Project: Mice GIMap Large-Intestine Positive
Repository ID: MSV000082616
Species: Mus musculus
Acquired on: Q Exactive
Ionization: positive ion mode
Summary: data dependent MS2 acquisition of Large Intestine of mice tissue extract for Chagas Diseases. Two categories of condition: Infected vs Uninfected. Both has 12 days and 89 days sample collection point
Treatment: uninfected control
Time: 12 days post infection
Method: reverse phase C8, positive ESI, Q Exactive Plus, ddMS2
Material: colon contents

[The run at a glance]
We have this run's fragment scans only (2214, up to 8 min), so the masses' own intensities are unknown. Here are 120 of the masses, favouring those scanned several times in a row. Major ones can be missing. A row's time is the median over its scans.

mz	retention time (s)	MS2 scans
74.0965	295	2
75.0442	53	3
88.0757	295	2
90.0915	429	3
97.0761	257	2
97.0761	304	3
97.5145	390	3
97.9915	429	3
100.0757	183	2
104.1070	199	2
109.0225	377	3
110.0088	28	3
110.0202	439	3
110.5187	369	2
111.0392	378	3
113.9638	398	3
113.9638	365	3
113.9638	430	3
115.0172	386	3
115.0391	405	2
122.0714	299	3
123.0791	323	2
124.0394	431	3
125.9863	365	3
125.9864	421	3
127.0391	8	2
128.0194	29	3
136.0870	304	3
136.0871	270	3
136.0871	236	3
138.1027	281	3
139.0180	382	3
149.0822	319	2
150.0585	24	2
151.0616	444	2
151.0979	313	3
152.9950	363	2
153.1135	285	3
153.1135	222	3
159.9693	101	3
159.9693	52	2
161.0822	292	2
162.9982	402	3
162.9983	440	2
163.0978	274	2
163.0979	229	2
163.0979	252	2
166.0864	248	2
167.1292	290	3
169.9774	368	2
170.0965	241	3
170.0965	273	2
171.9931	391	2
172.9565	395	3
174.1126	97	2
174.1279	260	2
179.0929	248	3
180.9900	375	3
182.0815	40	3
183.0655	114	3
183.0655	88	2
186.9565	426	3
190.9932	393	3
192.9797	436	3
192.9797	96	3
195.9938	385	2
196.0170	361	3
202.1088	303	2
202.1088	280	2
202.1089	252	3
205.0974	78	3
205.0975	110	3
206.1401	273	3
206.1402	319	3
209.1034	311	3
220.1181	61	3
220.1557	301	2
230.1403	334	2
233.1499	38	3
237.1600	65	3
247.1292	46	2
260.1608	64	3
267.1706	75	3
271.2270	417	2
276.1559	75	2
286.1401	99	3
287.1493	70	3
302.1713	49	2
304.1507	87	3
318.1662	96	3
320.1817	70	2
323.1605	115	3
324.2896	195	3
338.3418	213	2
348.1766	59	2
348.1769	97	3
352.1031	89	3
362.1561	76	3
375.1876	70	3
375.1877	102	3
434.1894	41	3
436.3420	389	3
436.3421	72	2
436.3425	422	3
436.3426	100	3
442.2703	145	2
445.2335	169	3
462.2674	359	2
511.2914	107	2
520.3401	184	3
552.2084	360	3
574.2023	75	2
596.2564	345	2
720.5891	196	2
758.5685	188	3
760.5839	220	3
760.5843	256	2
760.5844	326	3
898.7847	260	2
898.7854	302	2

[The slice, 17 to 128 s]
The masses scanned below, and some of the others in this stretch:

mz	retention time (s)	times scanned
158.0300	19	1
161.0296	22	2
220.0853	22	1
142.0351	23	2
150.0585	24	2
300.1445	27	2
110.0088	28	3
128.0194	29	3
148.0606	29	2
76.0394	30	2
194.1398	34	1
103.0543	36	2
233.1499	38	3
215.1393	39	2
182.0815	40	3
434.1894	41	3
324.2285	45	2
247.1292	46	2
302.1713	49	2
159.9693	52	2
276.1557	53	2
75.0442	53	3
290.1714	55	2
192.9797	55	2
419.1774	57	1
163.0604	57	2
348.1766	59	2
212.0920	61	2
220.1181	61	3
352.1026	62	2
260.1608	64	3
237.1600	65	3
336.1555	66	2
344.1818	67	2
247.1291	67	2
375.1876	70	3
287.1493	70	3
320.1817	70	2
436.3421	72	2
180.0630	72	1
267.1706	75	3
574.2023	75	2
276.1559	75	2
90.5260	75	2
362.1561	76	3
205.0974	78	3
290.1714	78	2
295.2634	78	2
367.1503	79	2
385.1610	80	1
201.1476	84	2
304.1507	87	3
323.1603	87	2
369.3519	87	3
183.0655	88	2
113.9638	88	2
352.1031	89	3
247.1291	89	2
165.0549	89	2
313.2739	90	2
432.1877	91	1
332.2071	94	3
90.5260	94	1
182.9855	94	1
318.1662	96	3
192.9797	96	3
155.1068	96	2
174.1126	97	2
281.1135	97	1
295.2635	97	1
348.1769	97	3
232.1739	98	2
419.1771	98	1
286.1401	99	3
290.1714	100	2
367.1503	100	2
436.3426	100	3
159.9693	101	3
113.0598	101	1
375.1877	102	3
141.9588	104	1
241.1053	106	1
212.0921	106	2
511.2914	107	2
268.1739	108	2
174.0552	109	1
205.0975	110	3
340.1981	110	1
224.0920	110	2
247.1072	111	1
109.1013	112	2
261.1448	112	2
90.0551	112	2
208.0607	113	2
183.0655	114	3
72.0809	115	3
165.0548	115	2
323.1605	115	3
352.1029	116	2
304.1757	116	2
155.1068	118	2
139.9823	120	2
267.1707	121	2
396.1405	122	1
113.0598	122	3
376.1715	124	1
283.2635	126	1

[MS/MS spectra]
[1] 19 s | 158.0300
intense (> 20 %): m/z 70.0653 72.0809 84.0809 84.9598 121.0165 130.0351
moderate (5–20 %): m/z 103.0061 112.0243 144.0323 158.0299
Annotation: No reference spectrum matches. No formula scored well. Neutral losses: CO to 130.0351, CH2O2 to 112.0243.

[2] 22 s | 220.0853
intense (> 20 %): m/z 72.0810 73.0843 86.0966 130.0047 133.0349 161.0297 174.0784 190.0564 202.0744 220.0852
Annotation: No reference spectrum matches. No formula scored well. Neutral losses: H2O to 202.0744. Low-mass fragments fit 86.0966 C5H12N+, 72.0810 C4H10N+.

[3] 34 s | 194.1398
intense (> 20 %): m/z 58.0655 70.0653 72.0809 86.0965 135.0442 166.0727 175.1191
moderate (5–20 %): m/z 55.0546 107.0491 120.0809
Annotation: Best ion formula, uncertain: C9H16N5+. This scan alone may not settle the call.
Assigned peaks:
86.0965 C5H12N+ (loss of C4H4N4)
72.0809 C4H10N+ (loss of C5H6N4)
70.0653 C4H8N+ (loss of C5H8N4)
58.0655 C3H8N+ (loss of C6H8N4)
55.0546 C4H7+ (loss of C5H9N5)

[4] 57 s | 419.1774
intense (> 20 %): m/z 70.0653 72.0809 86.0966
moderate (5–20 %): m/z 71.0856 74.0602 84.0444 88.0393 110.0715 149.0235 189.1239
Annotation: Likely formula C16H26N4O9 ([M+H]+, ion C16H27N4O9+).
Assigned peaks:
189.1239 C8H17N2O3+
149.0235 C8H5O3+
110.0715 C5H8N3+
88.0393 C3H6NO2+
86.0966 C5H12N+
84.0444 C4H6NO+
74.0602 C3H8NO+
72.0809 C4H10N+
71.0856 C5H11+
70.0653 C4H8N+

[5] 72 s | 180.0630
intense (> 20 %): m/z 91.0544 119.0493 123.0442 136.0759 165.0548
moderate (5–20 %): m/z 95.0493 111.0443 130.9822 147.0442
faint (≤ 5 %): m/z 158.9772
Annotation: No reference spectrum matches. No formula scored well. Low-mass fragments fit 111.0443 C6H7O2+, 95.0493 C6H7O+.

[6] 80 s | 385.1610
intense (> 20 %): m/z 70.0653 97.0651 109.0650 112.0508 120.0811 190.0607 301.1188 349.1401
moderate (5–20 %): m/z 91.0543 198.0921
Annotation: Best ion formula, uncertain: C17H25N2O8+. Another ion of the same compound would help confirm this.
Assigned peaks:
349.1401 C17H21N2O6+ (loss of 2 H2O)
301.1188 C16H17N2O4+
198.0921 C13H12NO+
120.0811 C8H10N+
109.0650 C7H9O+
97.0651 C6H9O+
91.0543 C7H7+
70.0653 C4H8N+

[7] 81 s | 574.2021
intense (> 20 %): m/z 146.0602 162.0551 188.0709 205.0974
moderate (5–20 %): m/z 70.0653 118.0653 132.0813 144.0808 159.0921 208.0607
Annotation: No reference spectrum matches. No formula scored well. Low-mass fragments fit 159.0921 C10H11N2+, 144.0808 C10H10N+, 132.0813 C9H10N+, 118.0653 C8H8N+, 70.0653 C4H8N+.

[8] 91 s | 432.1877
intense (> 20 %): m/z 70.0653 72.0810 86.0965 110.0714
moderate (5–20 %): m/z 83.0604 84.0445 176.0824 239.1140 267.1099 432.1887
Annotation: [M+H]+ of C20H25N5O6; a weak lead is NC(Cc1cnc[nH]1)C(=O)NC(CCC(=O)O)C(=O)NC(Cc1ccccc1)C(=O)O or something close to it.
Assigned peaks:
432.1887 C20H26N5O6+ (precursor)
267.1099 C11H15N4O4+ (loss of C9H11NO2)
239.1140 C10H15N4O3+ (loss of C10H11NO3)
176.0824 C9H10N3O+
110.0714 C5H8N3+
86.0965 C5H12N+
84.0445 C4H6NO+
83.0604 C4H7N2+
72.0810 C4H10N+
70.0653 C4H8N+

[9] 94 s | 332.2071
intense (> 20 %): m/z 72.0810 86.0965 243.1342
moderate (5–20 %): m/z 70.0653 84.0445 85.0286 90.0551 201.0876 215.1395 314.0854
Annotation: Likely formula C16H29NO6 ([M+H]+, ion C16H30NO6+). This scan alone may not settle the call.
Possible structures for C16H29NO6 [M+H]+ (probability):
3-hydroxyundecanoyl glutamic acid, CCCCCCCCC(O)CC(=O)NC(CCC(=O)O)C(=O)O (in silico), p=0.12
other, p=0.88
Assigned peaks:
90.0551 C3H8NO2+
86.0965 C5H12N+
85.0286 C4H5O2+
84.0445 C4H6NO+
72.0810 C4H10N+
70.0653 C4H8N+

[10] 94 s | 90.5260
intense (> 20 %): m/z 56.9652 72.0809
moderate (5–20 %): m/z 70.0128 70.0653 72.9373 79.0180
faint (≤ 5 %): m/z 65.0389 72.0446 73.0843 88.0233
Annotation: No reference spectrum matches. No formula scored well.

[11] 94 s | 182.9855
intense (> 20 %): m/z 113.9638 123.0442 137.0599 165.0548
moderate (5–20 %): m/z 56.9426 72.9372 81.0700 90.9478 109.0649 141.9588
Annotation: Likely inorganic or metal-containing ion.

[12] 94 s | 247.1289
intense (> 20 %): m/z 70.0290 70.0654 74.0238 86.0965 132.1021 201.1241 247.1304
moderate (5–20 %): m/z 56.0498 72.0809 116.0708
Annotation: Likely formula C10H18N2O5 ([M+H]+, ion C10H19N2O5+). Class: Carboxylic acids and derivatives.
Assigned peaks:
247.1304 C10H19N2O5+ (precursor)
201.1241 C9H17N2O3+ (loss of CH2O2)
132.1021 C6H14NO2+ (loss of C4H5NO3)
116.0708 C5H10NO2+ (loss of C5H9NO3)
86.0965 C5H12N+ (loss of C5H7NO5)
74.0238 C2H4NO2+ (loss of C8H15NO3)
72.0809 C4H10N+ (loss of C6H9NO5)
70.0654 C4H8N+ (loss of C6H11NO5)
70.0290 C3H4NO+ (loss of C7H15NO4)
56.0498 C3H6N+ (loss of C7H13NO5)

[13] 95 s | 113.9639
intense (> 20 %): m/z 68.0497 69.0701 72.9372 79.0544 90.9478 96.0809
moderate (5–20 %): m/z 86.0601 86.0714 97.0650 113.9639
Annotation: Reads as iron adduct ion (FeC2H4NO+).

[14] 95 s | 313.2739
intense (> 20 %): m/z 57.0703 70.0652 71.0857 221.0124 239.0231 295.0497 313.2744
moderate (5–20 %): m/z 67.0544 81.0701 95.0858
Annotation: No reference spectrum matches. No formula scored well. Low-mass fragments fit 95.0858 C7H11+, 81.0701 C6H9+, 71.0857 C5H11+, 70.0652 C4H8N+, 67.0544 C5H7+, 57.0703 C4H9+.

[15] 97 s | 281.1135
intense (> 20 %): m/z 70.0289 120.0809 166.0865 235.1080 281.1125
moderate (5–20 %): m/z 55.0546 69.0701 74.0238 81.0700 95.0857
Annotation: [M+H]+ of C13H16N2O5; probably Asp-Phe, NC(CC(=O)O)C(=O)NC(Cc1ccccc1)C(=O)O or a near isomer. Class: Carboxylic acids and derivatives.
Possible structures for C13H16N2O5 [M+H]+ (probability):
Asp-Phe, NC(CC(=O)O)C(=O)NC(Cc1ccccc1)C(=O)O, p=0.48
beta-aspartyl-phenylalanine, NC(CC(=O)NC(Cc1ccccc1)C(=O)O)C(=O)O, p=0.09
other, p=0.43
Assigned peaks:
281.1125 C13H17N2O5+ (precursor)
235.1080 C12H15N2O3+ (loss of CH2O2)
166.0865 C9H12NO2+ (loss of C4H5NO3)
120.0809 C8H10N+ (loss of C5H7NO5)
95.0857 C7H11+ (loss of C6H6N2O5)
81.0700 C6H9+
74.0238 C2H4NO2+
70.0289 C3H4NO+
69.0701 C5H9+
55.0546 C4H7+

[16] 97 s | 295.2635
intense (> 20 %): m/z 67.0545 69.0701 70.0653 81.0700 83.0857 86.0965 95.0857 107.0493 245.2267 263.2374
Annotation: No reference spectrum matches. No formula scored well. Neutral losses: CH4O to 263.2374. Low-mass fragments fit 95.0857 C7H11+, 86.0965 C5H12N+, 83.0857 C6H11+, 81.0700 C6H9+, 70.0653 C4H8N+, 69.0701 C5H9+, 67.0545 C5H7+.

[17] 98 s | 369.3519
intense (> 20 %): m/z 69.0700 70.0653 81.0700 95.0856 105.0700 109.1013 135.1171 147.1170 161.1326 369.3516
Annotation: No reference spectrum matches. No formula scored well. Low-mass fragments fit 161.1326 C12H17+, 147.1170 C11H15+, 135.1171 C10H15+, 109.1013 C8H13+, 105.0700 C8H9+, 95.0856 C7H11+, 81.0700 C6H9+, 70.0653 C4H8N+, 69.0700 C5H9+.

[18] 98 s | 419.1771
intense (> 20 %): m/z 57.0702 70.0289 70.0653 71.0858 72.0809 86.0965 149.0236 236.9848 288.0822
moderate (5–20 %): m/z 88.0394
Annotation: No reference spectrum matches. No formula scored well. Low-mass fragments fit 88.0394 C3H6NO2+, 86.0965 C5H12N+, 72.0809 C4H10N+, 71.0858 C5H11+, 70.0653 C4H8N+, 70.0289 C3H4NO+, 57.0702 C4H9+.

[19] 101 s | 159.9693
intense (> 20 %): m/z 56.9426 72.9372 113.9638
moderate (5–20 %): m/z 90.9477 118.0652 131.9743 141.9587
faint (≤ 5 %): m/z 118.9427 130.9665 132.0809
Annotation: Likely inorganic or metal-containing ion.

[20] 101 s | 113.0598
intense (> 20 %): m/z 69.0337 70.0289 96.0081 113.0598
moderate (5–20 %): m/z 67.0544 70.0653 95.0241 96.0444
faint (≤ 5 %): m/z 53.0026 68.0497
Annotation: Best ion formula, uncertain: C6H9O2+. Possibly formed in the source.

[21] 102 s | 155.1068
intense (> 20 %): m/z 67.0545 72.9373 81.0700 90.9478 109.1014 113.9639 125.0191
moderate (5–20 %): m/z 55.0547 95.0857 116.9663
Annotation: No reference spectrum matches. No formula scored well. Neutral losses: CH2O2 to 109.1014, C2H4O2 to 95.0857. Low-mass fragments fit 109.1014 C8H13+, 95.0857 C7H11+, 81.0700 C6H9+, 67.0545 C5H7+, 55.0547 C4H7+.

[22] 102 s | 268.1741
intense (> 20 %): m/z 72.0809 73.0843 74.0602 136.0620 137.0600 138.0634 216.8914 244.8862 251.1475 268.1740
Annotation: Ion formula C14H23N2O3+; adduct and structure open. The selected precursor is its M+1 isotope peak.

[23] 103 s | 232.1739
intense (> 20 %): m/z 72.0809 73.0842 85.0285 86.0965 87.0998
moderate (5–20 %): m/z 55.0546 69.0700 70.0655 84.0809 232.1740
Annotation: [M+H]+ of C11H22N2O3; a weak lead is ValylIsoleucine, CCC(C)C(NC(=O)C(N)C(C)C)C(=O)O or something close to it. The selected precursor is its M+1 isotope peak.

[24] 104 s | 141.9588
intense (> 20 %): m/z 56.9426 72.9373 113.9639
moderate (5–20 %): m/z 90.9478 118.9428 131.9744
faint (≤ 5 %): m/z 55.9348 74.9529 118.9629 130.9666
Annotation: Likely inorganic or metal-containing ion.

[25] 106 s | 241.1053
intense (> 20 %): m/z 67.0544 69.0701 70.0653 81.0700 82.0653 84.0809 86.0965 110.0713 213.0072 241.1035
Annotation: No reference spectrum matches. No formula scored well. Low-mass fragments fit 110.0713 C5H8N3+, 86.0965 C5H12N+, 84.0809 C5H10N+, 82.0653 C5H8N+, 81.0700 C6H9+, 70.0653 C4H8N+, 69.0701 C5H9+, 67.0544 C5H7+.

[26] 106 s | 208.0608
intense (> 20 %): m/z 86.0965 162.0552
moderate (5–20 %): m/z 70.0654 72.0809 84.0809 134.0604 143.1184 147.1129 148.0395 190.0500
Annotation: Likely formula C10H9NO4 ([M+H]+, ion C10H10NO4+).
Possible structures for C10H9NO4 [M+H]+ (probability):
2-(6-hydroxy-2-oxo-1,3-dihydroindol-3-yl)acetic acid, O=C(O)CC1C(=O)Nc2cc(O)ccc21, p=0.23
2-(5-hydroxy-2-oxo-1,3-dihydroindol-3-yl)acetic acid, O=C(O)CC1C(=O)Nc2ccc(O)cc21 (in silico), p=0.08
other, p=0.69
Assigned peaks:
190.0500 C10H8NO3+ (loss of H2O)
162.0552 C9H8NO2+ (loss of CH2O2)
148.0395 C8H6NO2+ (loss of C2H4O2)
134.0604 C8H8NO+ (loss of C2H2O3)

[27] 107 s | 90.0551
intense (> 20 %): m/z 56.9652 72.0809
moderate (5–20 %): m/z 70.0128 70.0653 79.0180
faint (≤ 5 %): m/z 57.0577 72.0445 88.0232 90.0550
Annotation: Ion formula C3H8NO2+; adduct and structure open. Much of the strong signal is not assigned to this ion.

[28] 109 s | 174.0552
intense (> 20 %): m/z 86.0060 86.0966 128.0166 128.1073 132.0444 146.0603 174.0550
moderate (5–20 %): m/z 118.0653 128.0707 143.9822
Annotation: Ion formula C10H8NO2+; adduct and structure open.

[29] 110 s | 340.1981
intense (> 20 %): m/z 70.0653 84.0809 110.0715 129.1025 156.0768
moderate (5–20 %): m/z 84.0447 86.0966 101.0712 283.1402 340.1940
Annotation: Likely formula C15H25N5O4 ([M+H]+, ion C15H26N5O4+).
Possible structures for C15H25N5O4 [M+H]+ (probability):
CCC(C)C(NC(=O)C(Cc1cnc[nH]1)NC(=O)C(C)N)C(=O)O, p=0.11
other, p=0.89
Assigned peaks:
283.1402 C12H19N4O4+ (loss of C3H7N)
156.0768 C6H10N3O2+ (loss of C9H16N2O2)
129.1025 C6H13N2O+
110.0715 C5H8N3+
101.0712 C4H9N2O+
86.0966 C5H12N+
84.0809 C5H10N+
84.0447 C4H6NO+
70.0653 C4H8N+

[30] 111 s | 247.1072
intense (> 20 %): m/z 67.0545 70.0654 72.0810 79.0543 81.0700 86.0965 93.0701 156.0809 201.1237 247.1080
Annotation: Ion formula C13H15N2O3+; adduct and structure open.
Assigned peaks:
247.1080 C13H15N2O3+ (precursor)
156.0809 C11H10N+ (loss of C2H5NO3)
93.0701 C7H9+ (loss of C6H6N2O3)
81.0700 C6H9+ (loss of C7H6N2O3)
79.0543 C6H7+ (loss of C7H8N2O3)
72.0810 C4H10N+ (loss of C9H5NO3)
70.0654 C4H8N+ (loss of C9H7NO3)
67.0545 C5H7+ (loss of C8H8N2O3)

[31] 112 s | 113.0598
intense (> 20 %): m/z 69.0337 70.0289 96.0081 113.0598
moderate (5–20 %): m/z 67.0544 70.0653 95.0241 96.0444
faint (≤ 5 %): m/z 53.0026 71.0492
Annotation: Best ion formula, uncertain: C6H9O2+. Possibly formed in the source.

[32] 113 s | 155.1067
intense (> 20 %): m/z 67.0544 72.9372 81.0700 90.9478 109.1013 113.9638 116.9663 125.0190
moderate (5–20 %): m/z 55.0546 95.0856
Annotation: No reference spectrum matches. No formula scored well. Neutral losses: CH2O2 to 109.1013, C2H4O2 to 95.0856. Low-mass fragments fit 109.1013 C8H13+, 95.0856 C7H11+, 81.0700 C6H9+, 67.0544 C5H7+, 55.0546 C4H7+.

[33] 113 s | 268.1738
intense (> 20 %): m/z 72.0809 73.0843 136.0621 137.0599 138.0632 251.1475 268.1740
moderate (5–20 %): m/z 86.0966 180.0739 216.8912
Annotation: Ion formula C14H23N2O3+; adduct and structure open. The selected precursor is its M+1 isotope peak.

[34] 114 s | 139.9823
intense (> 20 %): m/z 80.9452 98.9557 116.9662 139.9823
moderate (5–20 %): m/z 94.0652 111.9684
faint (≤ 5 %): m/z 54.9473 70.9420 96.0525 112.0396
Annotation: Likely inorganic or metal-containing ion.

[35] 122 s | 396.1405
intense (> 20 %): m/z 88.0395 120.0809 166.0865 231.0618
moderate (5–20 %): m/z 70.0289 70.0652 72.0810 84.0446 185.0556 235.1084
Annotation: Likely formula C17H21N3O8 ([M+H]+, ion C17H22N3O8+).
Possible structures for C17H21N3O8 [M+H]+ (probability):
NC(CC(=O)NC(CC(=O)O)C(=O)NC(Cc1ccccc1)C(=O)O)C(=O)O, p=0.20
Asp-Asp-Phe, NC(CC(=O)O)C(=O)NC(CC(=O)O)C(=O)NC(Cc1ccccc1)C(=O)O, p=0.16
other, p=0.64
Assigned peaks:
235.1084 C12H15N2O3+ (loss of C5H7NO5)
231.0618 C8H11N2O6+ (loss of C9H11NO2)
185.0556 C7H9N2O4+
166.0865 C9H12NO2+
120.0809 C8H10N+
88.0395 C3H6NO2+
84.0446 C4H6NO+
72.0810 C4H10N+
70.0652 C4H8N+
70.0289 C3H4NO+

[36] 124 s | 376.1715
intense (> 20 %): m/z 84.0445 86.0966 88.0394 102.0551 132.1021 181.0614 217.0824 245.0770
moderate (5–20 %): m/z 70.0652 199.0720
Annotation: Likely formula C15H25N3O8 ([M+H]+, ion C15H26N3O8+).
Possible structures for C15H25N3O8 [M+H]+ (probability):
Asp-Glu-Ile, CCC(C)C(NC(=O)C(CCC(=O)O)NC(=O)C(N)CC(=O)O)C(=O)O, p=0.09
Asp-Glu-Leu, CC(C)CC(NC(=O)C(CCC(=O)O)NC(=O)C(N)CC(=O)O)C(=O)O, p=0.08
other, p=0.83
Assigned peaks:
245.0770 C9H13N2O6+ (loss of C6H13NO2)
217.0824 C8H13N2O5+ (loss of C7H13NO3)
199.0720 C8H11N2O4+ (loss of C7H15NO4)
181.0614 C8H9N2O3+ (loss of C7H17NO5)
132.1021 C6H14NO2+
102.0551 C4H8NO2+
88.0394 C3H6NO2+
86.0966 C5H12N+
84.0445 C4H6NO+
70.0652 C4H8N+

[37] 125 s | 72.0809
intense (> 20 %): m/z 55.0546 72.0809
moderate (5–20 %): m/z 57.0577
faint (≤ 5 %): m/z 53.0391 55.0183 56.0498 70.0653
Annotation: Ion formula C4H10N+; adduct and structure open. Possibly formed in the source.
Assigned peaks:
72.0809 C4H10N+ (precursor)
56.0498 C3H6N+ (loss of CH4)
55.0546 C4H7+ (loss of NH3)

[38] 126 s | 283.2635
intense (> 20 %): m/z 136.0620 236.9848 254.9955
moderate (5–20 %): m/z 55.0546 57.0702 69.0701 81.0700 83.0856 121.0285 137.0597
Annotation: Ion formula C18H35O2+; adduct and structure open. Much of the strong signal is not assigned to this ion.

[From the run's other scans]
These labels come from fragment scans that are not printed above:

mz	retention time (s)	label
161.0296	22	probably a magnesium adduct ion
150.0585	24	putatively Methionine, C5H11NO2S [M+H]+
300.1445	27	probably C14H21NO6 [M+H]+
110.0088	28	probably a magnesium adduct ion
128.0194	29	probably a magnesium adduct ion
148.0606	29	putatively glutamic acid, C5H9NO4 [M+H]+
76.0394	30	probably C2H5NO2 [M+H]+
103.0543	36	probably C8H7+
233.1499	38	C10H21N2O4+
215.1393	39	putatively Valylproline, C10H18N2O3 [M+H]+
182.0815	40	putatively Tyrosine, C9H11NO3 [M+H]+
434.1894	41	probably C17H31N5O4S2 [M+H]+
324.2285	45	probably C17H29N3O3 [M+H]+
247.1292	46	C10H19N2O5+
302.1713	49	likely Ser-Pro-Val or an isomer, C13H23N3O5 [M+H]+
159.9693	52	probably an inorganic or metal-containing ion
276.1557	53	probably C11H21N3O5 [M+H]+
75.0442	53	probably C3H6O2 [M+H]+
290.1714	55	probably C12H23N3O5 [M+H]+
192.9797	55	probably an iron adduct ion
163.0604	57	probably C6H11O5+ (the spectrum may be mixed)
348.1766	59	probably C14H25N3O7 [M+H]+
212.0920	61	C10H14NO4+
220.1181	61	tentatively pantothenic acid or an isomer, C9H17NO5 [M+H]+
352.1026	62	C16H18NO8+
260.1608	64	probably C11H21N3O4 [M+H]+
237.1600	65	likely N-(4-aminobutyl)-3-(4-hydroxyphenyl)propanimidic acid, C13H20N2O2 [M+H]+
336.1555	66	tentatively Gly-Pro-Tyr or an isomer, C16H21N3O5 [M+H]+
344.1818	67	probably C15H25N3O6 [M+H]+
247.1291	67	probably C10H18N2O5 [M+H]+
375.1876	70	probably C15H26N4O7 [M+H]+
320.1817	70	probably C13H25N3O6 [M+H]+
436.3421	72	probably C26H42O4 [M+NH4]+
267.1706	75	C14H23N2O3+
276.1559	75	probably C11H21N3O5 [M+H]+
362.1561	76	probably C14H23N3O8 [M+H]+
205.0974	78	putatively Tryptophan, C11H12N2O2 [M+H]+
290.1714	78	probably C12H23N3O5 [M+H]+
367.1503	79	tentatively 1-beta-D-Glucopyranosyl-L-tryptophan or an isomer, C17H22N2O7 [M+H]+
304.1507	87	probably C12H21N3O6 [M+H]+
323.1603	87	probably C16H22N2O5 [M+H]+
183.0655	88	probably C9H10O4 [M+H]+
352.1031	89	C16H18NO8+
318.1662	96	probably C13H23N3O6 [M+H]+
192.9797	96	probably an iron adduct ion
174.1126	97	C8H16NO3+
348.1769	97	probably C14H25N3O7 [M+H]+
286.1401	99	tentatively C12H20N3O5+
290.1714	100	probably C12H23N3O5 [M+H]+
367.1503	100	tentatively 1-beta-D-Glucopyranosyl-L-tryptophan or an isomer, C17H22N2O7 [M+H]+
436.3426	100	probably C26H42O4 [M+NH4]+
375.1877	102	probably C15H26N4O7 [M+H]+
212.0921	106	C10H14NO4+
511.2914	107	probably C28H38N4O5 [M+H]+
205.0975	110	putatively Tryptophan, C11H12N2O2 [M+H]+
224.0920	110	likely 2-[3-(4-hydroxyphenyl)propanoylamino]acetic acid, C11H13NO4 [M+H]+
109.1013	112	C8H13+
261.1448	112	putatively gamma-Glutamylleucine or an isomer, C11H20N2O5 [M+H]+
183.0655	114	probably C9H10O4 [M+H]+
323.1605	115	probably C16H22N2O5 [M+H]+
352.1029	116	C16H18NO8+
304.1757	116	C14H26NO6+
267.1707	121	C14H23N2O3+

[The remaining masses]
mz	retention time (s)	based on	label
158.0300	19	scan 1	unknown
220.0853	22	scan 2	unknown
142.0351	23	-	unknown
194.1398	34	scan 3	tentatively C9H16N5+
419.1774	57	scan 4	probably C16H26N4O9 [M+H]+
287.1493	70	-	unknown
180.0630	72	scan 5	unknown
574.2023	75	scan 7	unknown
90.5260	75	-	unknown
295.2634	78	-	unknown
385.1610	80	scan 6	tentatively C17H25N2O8+
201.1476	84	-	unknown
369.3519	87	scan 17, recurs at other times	unknown (perhaps background, or a peak's tail)
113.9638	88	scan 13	probably an iron adduct ion
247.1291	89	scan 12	probably C10H18N2O5 [M+H]+
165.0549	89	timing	probably [M+H-H2O]+ of the molecule that gives 183.0655 (C9H10O4)
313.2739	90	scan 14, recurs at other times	unknown (perhaps background, or a peak's tail)
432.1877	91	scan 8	tentatively NC(Cc1cnc[nH]1)C(=O)NC(CCC(=O)O)C(=O)NC(Cc1ccccc1)C(=O)O or an isomer, C20H25N5O6 [M+H]+
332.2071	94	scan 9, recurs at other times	probably C16H29NO6 [M+H]+ (perhaps background, or a peak's tail)
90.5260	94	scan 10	unknown
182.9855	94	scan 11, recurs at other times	probably an inorganic or metal-containing ion (perhaps background, or a peak's tail)
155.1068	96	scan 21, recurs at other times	unknown (perhaps background, or a peak's tail)
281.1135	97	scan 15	likely Asp-Phe or an isomer, C13H16N2O5 [M+H]+
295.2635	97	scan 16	unknown
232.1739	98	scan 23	perhaps an isotope peak of C11H23N2O3+
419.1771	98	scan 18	unknown
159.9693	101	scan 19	probably an inorganic or metal-containing ion
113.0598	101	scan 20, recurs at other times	tentatively C6H9O2+ (perhaps background, or a peak's tail)
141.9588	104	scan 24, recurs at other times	probably an inorganic or metal-containing ion (perhaps background, or a peak's tail)
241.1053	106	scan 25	unknown
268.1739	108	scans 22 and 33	perhaps an isotope peak of C14H23N2O3+
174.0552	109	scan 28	probably C10H8NO2+
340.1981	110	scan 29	probably C15H25N5O4 [M+H]+
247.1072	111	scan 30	C13H15N2O3+
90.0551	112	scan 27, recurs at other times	probably C3H8NO2+ (the spectrum may be mixed) (perhaps background, or a peak's tail)
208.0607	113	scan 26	probably C10H9NO4 [M+H]+
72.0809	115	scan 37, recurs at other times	C4H10N+ (perhaps background, or a peak's tail)
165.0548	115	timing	probably [M+H-H2O]+ of the molecule that gives 183.0655 (C9H10O4)
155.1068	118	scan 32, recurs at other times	unknown (perhaps background, or a peak's tail)
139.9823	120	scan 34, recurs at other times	probably an inorganic or metal-containing ion (perhaps background, or a peak's tail)
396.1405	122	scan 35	probably C17H21N3O8 [M+H]+
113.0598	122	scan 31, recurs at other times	tentatively C6H9O2+ (perhaps background, or a peak's tail)
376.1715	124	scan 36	probably C15H25N3O8 [M+H]+
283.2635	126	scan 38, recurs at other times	probably C18H35O2+ (the spectrum may be mixed) (perhaps background, or a peak's tail)

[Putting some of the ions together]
- At 88 s, 2 masses probably come from one molecule, C9H10O4: 183.0655 [M+H]+ and 165.0549 [M+H-H2O]+.
- At 114 s, 2 masses probably come from one molecule, C9H10O4: 183.0655 [M+H]+ and 165.0548 [M+H-H2O]+.